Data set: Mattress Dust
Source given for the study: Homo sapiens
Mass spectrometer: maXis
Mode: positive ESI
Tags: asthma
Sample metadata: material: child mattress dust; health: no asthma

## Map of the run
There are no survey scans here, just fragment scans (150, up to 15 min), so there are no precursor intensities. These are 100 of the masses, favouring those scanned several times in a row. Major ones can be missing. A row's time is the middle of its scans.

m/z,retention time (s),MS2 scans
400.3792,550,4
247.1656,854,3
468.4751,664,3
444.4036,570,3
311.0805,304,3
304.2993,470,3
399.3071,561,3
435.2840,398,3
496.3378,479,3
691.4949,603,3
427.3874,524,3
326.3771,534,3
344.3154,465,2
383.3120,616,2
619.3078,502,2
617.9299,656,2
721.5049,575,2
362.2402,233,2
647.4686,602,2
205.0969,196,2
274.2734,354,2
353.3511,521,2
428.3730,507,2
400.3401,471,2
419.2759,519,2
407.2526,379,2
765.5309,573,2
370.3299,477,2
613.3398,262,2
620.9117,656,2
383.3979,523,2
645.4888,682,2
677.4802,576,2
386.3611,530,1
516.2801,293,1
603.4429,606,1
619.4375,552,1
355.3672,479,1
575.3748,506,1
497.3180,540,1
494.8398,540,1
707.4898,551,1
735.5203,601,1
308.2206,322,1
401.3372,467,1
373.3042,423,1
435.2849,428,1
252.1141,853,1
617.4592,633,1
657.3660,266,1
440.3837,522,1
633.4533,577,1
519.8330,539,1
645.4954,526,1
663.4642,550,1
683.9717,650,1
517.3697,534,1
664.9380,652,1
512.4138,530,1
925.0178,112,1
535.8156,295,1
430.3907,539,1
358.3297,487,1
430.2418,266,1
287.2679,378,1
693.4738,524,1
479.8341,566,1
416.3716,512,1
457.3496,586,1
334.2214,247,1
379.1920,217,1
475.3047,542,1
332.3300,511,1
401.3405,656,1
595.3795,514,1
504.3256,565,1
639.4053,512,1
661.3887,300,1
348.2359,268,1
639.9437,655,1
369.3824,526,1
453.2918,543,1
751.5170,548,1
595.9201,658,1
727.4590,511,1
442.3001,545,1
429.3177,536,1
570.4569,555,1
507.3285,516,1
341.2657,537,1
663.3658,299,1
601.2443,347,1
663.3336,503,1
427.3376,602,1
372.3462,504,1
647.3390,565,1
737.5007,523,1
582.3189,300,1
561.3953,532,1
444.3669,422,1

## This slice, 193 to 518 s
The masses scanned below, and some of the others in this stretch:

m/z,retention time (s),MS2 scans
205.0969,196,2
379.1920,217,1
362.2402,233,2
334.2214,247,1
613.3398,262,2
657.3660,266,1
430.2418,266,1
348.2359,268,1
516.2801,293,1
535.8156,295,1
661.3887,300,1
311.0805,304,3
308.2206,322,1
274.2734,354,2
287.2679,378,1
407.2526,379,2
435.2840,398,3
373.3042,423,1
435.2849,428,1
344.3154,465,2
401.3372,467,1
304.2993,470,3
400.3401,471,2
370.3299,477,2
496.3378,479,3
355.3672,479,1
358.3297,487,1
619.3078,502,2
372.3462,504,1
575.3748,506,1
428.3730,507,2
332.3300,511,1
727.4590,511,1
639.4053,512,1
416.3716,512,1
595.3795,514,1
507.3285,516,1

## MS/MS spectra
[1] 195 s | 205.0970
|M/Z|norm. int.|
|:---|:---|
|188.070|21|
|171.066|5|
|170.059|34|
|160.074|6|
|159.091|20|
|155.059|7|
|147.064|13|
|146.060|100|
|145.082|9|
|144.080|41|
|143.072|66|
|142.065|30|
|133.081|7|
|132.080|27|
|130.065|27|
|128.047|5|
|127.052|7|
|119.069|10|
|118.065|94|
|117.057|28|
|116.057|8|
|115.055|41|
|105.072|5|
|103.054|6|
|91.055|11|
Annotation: [M+H]+, C11H12N2O2, C(N)(Cc1c[nH]c2ccccc12)C(=O)O, Tryptophan [level 2].
Annotated peaks:
  91.055 = C7H7+
  115.055 = C9H7+
  118.065 = C8H8N+
  127.052 = C10H7+
  130.065 = C9H8N+ indolylmethyl (quinolinium)
  132.080 = C9H10N+
  142.065 = C10H8N+
  144.080 = C10H10N+
  146.060 = C9H8NO+
  159.091 = C10H11N2+ tryptophan immonium
  170.059 = C11H8NO+
  188.070 = C11H10NO2+

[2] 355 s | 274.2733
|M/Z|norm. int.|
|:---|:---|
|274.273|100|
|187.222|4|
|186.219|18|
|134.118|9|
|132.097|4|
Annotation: Likely formula C16H36NO2 ([M]+, ion C16H36NO2+). (p = 0.98).
Structure candidates for C16H36NO2 [M]+, most likely first:
  decyl-[2-(2-hydroxyethoxy)ethyl]-dimethylazanium, CCCCCCCCCC[N+](C)(C)CCOCCO (0.19)
  decyl-(2-hydroxy-3-methoxypropyl)-dimethylazanium, CCCCCCCCCC[N+](C)(C)CC(O)COC (0.14)
  CCCCCCCCCC[N+](C)(C)CCC(O)CO (in silico) (0.04)
  none of these (0.63)
Annotated peaks:
  134.118 = C6H16NO2+
  186.219 = C12H28N+
  274.273 = precursor

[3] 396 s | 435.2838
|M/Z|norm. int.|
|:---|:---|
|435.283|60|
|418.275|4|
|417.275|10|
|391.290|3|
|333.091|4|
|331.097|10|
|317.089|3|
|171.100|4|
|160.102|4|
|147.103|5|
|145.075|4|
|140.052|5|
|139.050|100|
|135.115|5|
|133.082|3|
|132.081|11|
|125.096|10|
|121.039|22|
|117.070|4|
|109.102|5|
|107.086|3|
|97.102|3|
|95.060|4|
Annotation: Likely formula C24H38N2O5 ([M+H]+, ion C24H39N2O5+). (p = 0.80).
Structure candidates for C24H38N2O5 [M+H]+, most likely first:
  O=C(O)CCCCCCCCCCCCCCCCC(=O)Nc1ncccc1C(=O)O (in silico) (0.11)
  none of these (0.89)
Annotated peaks:
  109.102 = C8H13+
  117.070 = C9H9+
  121.039 = C6H5N2O+
  125.096 = C8H13O+
  132.081 = C9H10N+
  135.115 = C10H15+
  139.050 = C6H7N2O2+
  145.075 = C9H9N2+
  147.103 = C7H15O3+
  417.275 = C24H37N2O4+
  435.283 = precursor

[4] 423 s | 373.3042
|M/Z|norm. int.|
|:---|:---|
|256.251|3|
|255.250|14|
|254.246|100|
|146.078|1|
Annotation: Likely CCCCCCCCCCCCCC(=O)NCCN(CCO)CC(=O)O or a close isomer (C20H40N2O4, [M+H]+). (p = 0.81). Likely class: Carboxylic acids and derivatives.
Annotated peaks:
  254.246 = C16H32NO+

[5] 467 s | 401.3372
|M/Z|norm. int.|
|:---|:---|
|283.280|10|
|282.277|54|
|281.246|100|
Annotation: [M+H]+ of C22H44N2O4; a weak lead is CCCCCCCCCCCCCCCC(=O)NCCN(CCO)CC(=O)O or something close to it. (p = 0.61). Likely class: Carboxylic acids and derivatives.
Annotated peaks:
  281.246 = C18H33O2+
  282.277 = C18H36NO+

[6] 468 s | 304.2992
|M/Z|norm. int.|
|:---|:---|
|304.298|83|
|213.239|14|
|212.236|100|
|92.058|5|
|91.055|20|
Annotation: [M]+ of C21H38N: Benzododecinium, CCCCCCCCCCCC[N+](C)(C)Cc1ccccc1, or an isomer much like it. (p = 0.97). Likely class: Benzene and substituted derivatives.
Annotated peaks:
  91.055 = C7H7+
  212.236 = C14H30N+
  304.298 = precursor

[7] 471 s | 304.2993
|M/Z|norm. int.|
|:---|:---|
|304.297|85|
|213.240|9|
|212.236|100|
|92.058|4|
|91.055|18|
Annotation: [M]+ of C21H38N: Benzododecinium, CCCCCCCCCCCC[N+](C)(C)Cc1ccccc1, or an isomer much like it. (p = 0.97). Likely class: Benzene and substituted derivatives.
Annotated peaks:
  91.055 = C7H7+
  212.236 = C14H30N+
  304.297 = precursor

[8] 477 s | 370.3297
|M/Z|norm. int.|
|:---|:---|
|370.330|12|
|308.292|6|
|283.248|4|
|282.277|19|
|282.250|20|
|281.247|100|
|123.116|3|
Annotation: Likely formula C22H44NO3 ([M]+, ion C22H44NO3+). (p = 0.81).
Structure candidates for C22H44NO3 [M]+, most likely first:
  CCCCCCC=CCCCCCCCC(=O)OCC[N+](C)(C)CCO (in silico) (0.19)
  none of these (0.81)
Annotated peaks:
  281.247 = C18H33O2+
  282.277 = C18H36NO+
  308.292 = C20H38NO+
  370.330 = precursor

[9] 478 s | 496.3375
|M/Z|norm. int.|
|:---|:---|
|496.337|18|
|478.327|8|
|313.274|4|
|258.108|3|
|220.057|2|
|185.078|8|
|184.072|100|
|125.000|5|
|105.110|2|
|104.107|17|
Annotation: lysophosphatidylcholine; LPC 16:0; C24H50NO7P; [M+H]+.
Annotated peaks:
  104.107 = C5H14NO+
  125.000 = C2H6O4P+
  184.072 = C5H15NO4P+
  478.327 = C24H49NO6P+
  496.337 = precursor

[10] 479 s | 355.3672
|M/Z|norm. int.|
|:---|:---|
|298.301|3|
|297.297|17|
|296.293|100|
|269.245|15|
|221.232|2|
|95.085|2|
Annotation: [M]+ of C22H47N2O; a weak lead is 3-(hexadecanoylamino)propyl-trimethylazanium, CCCCCCCCCCCCCCCC(=O)NCCC[N+](C)(C)C or something close to it. (p = 0.51). Likely class: Fatty Acyls.
Annotated peaks:
  296.293 = C19H38NO+

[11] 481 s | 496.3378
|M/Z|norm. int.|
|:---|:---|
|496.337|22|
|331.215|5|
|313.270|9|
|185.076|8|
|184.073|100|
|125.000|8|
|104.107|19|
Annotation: [M+H]+ of LPC 16:0, C24H50NO7P (rule-based lipid annotation).
Annotated peaks:
  104.107 = C5H14NO+
  125.000 = C2H6O4P+
  184.073 = C5H15NO4P+
  313.270 = C19H37O3+
  496.337 = precursor

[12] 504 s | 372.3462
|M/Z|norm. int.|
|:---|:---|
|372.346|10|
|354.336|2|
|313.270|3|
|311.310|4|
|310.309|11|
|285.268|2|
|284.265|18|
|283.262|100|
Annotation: Likely formula C22H45NO3 ([M+H]+, ion C22H46NO3+). (p = 0.82).
Structure candidates for C22H46NO3 [M]+, most likely first:
  2-hexadecanoyloxyethyl-(2-hydroxyethyl)-dimethylazanium, CCCCCCCCCCCCCCCC(=O)OCC[N+](C)(C)CCO (0.11)
  none of these (0.89)
Annotated peaks:
  283.262 = C18H35O2+
  310.309 = C20H40NO+
  372.346 = precursor

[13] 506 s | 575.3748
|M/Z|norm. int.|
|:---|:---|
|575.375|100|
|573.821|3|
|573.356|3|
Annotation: Best ion formula, uncertain: C28H56NaO10+. A better scan would help confirm this.

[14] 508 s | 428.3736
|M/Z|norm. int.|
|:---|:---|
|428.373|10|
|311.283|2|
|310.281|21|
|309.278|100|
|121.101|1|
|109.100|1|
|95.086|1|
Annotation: [M]+ of C25H50NO4; a weak lead is CCCCCCCCC=CCCCCCCCC(=O)OCC[N+](C)(CCO)CCO or something close to it. (p = 0.59).
Annotated peaks:
  309.278 = C20H37O2+
  428.373 = precursor

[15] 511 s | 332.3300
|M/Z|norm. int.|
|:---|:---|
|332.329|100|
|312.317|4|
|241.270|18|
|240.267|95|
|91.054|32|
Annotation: [M]+ of C23H42N; a weak lead is dodecyl-[(4-ethylphenyl)methyl]-dimethylazanium, CCCCCCCCCCCC[N+](C)(C)Cc1ccc(CC)cc1 or something close to it. A better scan would help confirm this. (p = 0.54).
Annotated peaks:
  91.054 = C7H7+
  240.267 = C16H34N+
  332.329 = precursor

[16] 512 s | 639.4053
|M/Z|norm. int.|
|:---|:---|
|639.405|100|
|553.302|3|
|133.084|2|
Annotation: Likely Nonoxynol-9, CCCCCCCCCc1ccc(OCCOCCOCCOCCOCCOCCOCCOCCOCCO)cc1 or a close isomer (C33H60O10, [M+Na]+). A better scan would help confirm this. (p = 0.76).
Structure candidates for C33H60O10 [M+Na]+, most likely first:
  Nonoxynol-9, CCCCCCCCCc1ccc(OCCOCCOCCOCCOCCOCCOCCOCCOCCO)cc1 (0.35)
  none of these (0.65)
Annotated peaks:
  133.084 = C6H13O3+
  553.302 = C27H46NaO10+
  639.405 = precursor

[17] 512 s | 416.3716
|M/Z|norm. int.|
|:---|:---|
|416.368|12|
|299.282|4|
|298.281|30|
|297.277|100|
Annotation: Best ion formula, uncertain: C24H50NO4+. (p = 0.75).
Structure candidates for C24H50NO4 [M]+, most likely first:
  CCCCCCCCCCCCCCCCC(=O)OCC[N+](C)(CCO)CCO (in silico) (0.11)
  none of these (0.89)
Annotated peaks:
  297.277 = C19H37O2+

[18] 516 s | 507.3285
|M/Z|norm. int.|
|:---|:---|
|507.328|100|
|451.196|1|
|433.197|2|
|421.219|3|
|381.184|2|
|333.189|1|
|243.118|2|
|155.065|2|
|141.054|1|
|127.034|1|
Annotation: [M+H]+ of C29H46O7; best candidate, uncertain: CCCCCCCC(=O)OC1CCC2(C)OC2C(O)C2=C(C)C(=O)OC2(OC)CC(C)=CCCC1C. (p = 0.51).
Structure candidates for C29H46O7 [M+H]+, most likely first:
  CCCCCCCC(=O)OC1CCC2(C)OC2C(O)C2=C(C)C(=O)OC2(OC)CC(C)=CCCC1C (0.51)
  none of these (0.49)
Annotated peaks:
  141.054 = C7H9O3+
  243.118 = C19H15+
  333.189 = C16H29O7+
  421.219 = C23H33O7+
  507.328 = precursor

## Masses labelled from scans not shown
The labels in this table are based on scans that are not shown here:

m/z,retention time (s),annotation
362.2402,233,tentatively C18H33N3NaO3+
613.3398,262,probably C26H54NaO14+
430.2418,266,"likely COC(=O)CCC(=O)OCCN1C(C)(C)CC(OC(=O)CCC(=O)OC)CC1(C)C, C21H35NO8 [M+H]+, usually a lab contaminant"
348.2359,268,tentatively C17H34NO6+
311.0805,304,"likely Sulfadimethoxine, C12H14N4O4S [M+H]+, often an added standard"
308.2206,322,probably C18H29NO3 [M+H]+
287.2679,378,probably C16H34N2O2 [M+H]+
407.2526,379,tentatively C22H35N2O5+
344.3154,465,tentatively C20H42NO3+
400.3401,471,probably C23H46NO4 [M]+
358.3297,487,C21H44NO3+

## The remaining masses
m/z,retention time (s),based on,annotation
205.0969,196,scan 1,"putatively Tryptophan, C11H12N2O2 [M+H]+"
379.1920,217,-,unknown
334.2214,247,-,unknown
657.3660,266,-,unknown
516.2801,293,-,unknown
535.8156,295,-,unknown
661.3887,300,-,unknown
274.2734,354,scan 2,probably C16H36NO2 [M]+
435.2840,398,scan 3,probably C24H38N2O5 [M+H]+
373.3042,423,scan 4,"likely CCCCCCCCCCCCCC(=O)NCCN(CCO)CC(=O)O or an isomer, C20H40N2O4 [M+H]+, usually a lab contaminant"
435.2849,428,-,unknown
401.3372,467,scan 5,"tentatively CCCCCCCCCCCCCCCC(=O)NCCN(CCO)CC(=O)O or an isomer, C22H44N2O4 [M+H]+, usually a lab contaminant"
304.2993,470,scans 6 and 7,"Benzododecinium or an isomer, C21H38N [M]+, usually a lab contaminant"
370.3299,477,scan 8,probably C22H44NO3 [M]+
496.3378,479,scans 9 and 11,"LPC 16:0, C24H50NO7P [M+H]+"
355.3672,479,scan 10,"tentatively 3-(hexadecanoylamino)propyl-trimethylazanium or an isomer, C22H47N2O [M]+, usually a lab contaminant"
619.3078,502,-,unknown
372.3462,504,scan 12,probably C22H45NO3 [M+H]+
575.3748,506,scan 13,tentatively C28H56NaO10+
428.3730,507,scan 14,"tentatively CCCCCCCCC=CCCCCCCCC(=O)OCC[N+](C)(CCO)CCO or an isomer, C25H50NO4 [M]+, usually a lab contaminant"
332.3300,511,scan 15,"tentatively dodecyl-[(4-ethylphenyl)methyl]-dimethylazanium or an isomer, C23H42N [M]+, usually a lab contaminant"
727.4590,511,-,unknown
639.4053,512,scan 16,"likely Nonoxynol-9 or an isomer, C33H60O10 [M+Na]+, usually a lab contaminant"
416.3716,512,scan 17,tentatively C24H50NO4+
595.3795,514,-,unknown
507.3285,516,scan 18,"tentatively CCCCCCCC(=O)OC1CCC2(C)OC2C(O)C2=C(C)C(=O)OC2(OC)CC(C)=CCCC1C, C29H46O7 [M+H]+"